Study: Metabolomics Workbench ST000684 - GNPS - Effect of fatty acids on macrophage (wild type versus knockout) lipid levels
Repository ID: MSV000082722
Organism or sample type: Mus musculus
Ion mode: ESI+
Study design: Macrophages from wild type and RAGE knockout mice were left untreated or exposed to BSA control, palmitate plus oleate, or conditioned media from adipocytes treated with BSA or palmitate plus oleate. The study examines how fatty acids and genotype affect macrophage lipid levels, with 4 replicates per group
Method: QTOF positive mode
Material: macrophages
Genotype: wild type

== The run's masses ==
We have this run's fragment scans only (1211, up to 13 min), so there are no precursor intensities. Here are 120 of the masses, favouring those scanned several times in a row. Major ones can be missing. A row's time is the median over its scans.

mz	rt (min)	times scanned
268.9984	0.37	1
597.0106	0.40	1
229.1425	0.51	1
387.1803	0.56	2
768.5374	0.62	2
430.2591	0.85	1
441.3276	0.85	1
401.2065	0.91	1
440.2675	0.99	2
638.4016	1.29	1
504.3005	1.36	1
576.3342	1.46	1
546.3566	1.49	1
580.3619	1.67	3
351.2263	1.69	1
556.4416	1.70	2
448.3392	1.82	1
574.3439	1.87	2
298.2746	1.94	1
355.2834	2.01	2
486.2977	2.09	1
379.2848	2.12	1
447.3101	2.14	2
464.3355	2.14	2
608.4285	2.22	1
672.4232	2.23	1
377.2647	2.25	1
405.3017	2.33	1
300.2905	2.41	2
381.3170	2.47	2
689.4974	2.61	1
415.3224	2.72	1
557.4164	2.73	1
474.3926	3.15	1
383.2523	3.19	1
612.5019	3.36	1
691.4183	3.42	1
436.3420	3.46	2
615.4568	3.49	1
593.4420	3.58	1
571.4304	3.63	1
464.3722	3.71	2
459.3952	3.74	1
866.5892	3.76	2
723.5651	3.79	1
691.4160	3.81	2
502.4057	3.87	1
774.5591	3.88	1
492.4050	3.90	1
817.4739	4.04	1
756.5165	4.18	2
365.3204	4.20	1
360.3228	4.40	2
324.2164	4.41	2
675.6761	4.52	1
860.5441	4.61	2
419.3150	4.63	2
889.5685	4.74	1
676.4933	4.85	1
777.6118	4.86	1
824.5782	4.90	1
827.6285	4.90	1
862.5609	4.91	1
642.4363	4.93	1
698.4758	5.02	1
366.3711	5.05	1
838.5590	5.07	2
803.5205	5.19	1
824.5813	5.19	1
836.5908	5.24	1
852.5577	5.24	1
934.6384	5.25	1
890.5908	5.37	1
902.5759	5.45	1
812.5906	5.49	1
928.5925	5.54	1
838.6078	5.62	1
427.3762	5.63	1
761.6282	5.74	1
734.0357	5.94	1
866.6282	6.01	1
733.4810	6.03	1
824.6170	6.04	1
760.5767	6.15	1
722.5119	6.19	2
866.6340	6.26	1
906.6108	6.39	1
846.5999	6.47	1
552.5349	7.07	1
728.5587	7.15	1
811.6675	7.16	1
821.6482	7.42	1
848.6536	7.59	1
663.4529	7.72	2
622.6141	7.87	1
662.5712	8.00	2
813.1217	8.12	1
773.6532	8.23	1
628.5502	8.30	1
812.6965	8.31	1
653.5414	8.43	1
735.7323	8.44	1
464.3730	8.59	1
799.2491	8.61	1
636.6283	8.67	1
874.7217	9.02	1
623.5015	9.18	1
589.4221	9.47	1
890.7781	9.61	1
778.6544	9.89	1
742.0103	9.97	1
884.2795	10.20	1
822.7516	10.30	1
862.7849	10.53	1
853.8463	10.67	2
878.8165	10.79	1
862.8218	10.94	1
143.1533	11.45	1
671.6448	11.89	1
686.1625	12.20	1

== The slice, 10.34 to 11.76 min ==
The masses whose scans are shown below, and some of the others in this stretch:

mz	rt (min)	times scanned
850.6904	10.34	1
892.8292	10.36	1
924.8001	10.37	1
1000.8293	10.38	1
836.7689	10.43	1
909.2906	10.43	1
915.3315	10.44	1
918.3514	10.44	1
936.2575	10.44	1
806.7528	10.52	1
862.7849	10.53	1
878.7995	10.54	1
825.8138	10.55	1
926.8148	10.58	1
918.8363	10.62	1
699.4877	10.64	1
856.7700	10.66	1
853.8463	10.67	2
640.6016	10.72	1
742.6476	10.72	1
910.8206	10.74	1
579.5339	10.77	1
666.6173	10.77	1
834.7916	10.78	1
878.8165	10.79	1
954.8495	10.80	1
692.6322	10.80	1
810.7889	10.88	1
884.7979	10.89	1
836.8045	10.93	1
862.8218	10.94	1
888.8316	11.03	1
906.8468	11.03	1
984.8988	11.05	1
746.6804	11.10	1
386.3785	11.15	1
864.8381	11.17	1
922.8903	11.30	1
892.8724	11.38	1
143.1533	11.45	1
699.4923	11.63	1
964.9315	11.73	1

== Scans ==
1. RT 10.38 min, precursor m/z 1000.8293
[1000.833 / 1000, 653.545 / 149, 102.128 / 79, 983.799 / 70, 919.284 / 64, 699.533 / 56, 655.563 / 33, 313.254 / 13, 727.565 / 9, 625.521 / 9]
The ion is C65H110NO6+. Confidence 0.99. Likely class: Glycerolipids.
Fragment ions: 1000.833: C65H110NO6+ (precursor); 983.799: C65H107O6+ (loss of NH3); 727.565: C49H75O4+; 699.533: C47H71O4+; 655.563: C43H75O4+; 313.254: C22H33O+

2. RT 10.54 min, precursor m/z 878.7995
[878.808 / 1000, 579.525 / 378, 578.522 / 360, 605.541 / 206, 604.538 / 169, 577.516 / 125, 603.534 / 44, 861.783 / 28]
Ion formula probably C55H106NO6+. What was isolated is the M+2 isotope of that ion.

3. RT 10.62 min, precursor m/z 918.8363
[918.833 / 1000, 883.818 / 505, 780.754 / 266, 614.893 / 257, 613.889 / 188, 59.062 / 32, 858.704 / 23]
Ion formula probably C58H110NO6+. What was isolated is the M+2 isotope of that ion.

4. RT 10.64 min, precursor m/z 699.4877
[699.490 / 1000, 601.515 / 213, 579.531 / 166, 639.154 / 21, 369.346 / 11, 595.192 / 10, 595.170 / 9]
Ion C37H73NaO8P+, likely [M+Na]+ of C37H73O8P; structure open. Confidence 0.80.
Fragment ions: 699.490: C37H73NaO8P+ (precursor); 601.515: C37H70NaO4+ (loss of H3PO4); 579.531: C35H72NaO4+

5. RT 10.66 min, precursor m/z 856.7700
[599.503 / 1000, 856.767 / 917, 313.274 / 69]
Ion formula probably C53H103NNaO5+. This ion alone may not settle the call. Confidence 0.87.
Fragment ions: 856.767: C53H103NNaO5+ (precursor); 599.503: C37H68NaO4+; 313.274: C19H37O3+

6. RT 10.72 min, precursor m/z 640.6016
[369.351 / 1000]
CE 16:1, C43H74O2, [M+NH4]+; cholesteryl ester by its class-specific fragments. The chain is known only by its carbons and double bonds.
Fragment ions: 369.351: C27H45+

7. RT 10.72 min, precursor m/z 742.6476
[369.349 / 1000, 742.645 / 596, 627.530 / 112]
[M+NH4]+ of CE 24:6, C51H80O2 (rule-based lipid annotation).
Fragment ions: 742.645: C51H84NO2+ (precursor); 369.349: C27H45+

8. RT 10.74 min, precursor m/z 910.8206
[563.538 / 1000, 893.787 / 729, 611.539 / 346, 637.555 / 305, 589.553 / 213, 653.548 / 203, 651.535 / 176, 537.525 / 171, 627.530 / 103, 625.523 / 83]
The ion is C59H108NO5+. Confidence 0.97. Likely class: Glycerolipids.
Fragment ions: 653.548: C43H73O4+; 637.555: C43H73O3+; 627.530: C41H71O4+; 611.539: C41H71O3+; 589.553: C39H73O3+; 563.538: C37H71O3+; 537.525: C35H69O3+

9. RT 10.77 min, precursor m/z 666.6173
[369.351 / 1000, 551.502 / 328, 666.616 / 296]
cholesteryl ester; CE 18:2; C45H76O2; [M+NH4]+. The chain is known only by its carbons and double bonds.
Fragment ions: 666.616: C45H80NO2+ (precursor); 369.351: C27H45+

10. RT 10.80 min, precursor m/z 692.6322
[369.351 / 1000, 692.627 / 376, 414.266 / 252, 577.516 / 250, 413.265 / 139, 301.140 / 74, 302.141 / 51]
Fragments are those of a cholesteryl ester. Mass fits CE 20:3, C47H78O2, as [M+NH4]+.
Fragment ions: 692.627: C47H82NO2+ (precursor); 369.351: C27H45+

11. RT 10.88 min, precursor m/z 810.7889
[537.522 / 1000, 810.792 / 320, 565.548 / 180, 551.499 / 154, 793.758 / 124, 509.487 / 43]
Ion formula probably C51H104NO5+. This ion alone may not settle the call. Confidence 0.72.
Fragment ions: 810.792: C51H104NO5+ (precursor); 537.522: C35H69O3+

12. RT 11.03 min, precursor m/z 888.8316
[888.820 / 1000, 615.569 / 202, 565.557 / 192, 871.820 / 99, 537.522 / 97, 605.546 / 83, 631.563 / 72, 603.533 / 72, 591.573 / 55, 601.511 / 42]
Ion C57H110NO5+, likely [M+NH4]+ of C57H106O5; structure open. Confidence 0.82.
Fragment ions: 631.563: C41H75O4+; 615.569: C41H75O3+; 603.533: C39H71O4+; 591.573: C39H75O3+; 565.557: C37H73O3+; 537.522: C35H69O3+

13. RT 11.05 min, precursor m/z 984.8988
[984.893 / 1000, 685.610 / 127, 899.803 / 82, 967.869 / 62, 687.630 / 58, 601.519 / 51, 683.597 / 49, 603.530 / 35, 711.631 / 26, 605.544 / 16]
[M+NH4]+ of TG 60:4, C63H114O6 (rule-based lipid annotation).
Fragment ions: 984.893: C63H118NO6+ (precursor); 967.869: C63H115O6+ (loss of NH3); 899.803: C58H107O6+ (loss of C5H11N); 711.631: C47H83O4+; 687.630: C45H83O4+; 685.610: C45H81O4+; 683.597: C45H79O4+; 603.530: C39H71O4+; 601.519: C39H69O4+

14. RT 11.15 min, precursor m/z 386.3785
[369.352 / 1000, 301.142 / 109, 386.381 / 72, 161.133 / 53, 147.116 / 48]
The ion is C27H48N+. Confidence 1.00.
Fragment ions: 386.381: C27H48N+ (precursor); 369.352: C27H45+ (loss of NH3); 161.133: C12H17+

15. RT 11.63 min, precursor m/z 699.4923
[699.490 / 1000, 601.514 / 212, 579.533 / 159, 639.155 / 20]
Ion C37H73NaO8P+, likely [M+Na]+ of C37H73O8P; structure open. Confidence 0.90. Likely class: Glycerophospholipids.
Fragment ions: 699.490: C37H73NaO8P+ (precursor); 601.514: C37H70NaO4+ (loss of H3PO4); 579.533: C35H72NaO4+

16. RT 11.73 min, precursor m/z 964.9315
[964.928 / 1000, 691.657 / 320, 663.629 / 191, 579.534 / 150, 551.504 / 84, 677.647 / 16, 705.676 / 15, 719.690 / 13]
Ion formula probably C61H122NO6+.
Fragment ions: 964.928: C61H122NO6+ (precursor); 719.690: C47H91O4+; 705.676: C46H89O4+; 691.657: C45H87O4+; 677.647: C44H85O4+; 663.629: C43H83O4+; 579.534: C37H71O4+; 551.504: C35H67O4+

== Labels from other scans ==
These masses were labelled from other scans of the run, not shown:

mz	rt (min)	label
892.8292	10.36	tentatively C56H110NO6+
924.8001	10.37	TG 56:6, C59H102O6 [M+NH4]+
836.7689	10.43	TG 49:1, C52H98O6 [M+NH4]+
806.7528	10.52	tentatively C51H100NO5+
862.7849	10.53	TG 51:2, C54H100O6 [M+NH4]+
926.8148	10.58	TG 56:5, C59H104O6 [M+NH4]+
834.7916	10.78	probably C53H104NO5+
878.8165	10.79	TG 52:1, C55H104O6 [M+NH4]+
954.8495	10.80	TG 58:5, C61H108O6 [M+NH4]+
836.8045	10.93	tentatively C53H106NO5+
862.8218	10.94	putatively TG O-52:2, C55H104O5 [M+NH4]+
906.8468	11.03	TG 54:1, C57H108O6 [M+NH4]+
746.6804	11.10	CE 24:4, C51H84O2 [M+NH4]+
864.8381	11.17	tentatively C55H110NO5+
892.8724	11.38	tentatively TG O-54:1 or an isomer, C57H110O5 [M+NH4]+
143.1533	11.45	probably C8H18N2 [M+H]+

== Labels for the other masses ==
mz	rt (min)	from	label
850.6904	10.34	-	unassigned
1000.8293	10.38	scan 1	C65H110NO6+
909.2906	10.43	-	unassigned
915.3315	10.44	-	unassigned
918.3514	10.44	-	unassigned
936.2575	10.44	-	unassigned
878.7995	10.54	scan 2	perhaps an isotope peak of C55H106NO6+
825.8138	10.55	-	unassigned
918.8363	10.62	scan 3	perhaps an isotope peak of C58H110NO6+
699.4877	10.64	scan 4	probably C37H73O8P [M+Na]+
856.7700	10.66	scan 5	tentatively C53H103NNaO5+
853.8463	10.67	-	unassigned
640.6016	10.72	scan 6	CE 16:1, C43H74O2 [M+NH4]+
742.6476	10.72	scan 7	CE 24:6, C51H80O2 [M+NH4]+
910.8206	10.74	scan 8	C59H108NO5+
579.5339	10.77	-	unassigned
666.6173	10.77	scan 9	CE 18:2, C45H76O2 [M+NH4]+
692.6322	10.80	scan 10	CE 20:3, C47H78O2 [M+NH4]+
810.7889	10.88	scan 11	tentatively C51H104NO5+
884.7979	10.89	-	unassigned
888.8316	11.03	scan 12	probably C57H106O5 [M+NH4]+
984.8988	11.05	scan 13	TG 60:4, C63H114O6 [M+NH4]+
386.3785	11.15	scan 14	C27H48N+
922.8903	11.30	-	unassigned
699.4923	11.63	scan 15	probably C37H73O8P [M+Na]+
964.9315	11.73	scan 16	tentatively C61H122NO6+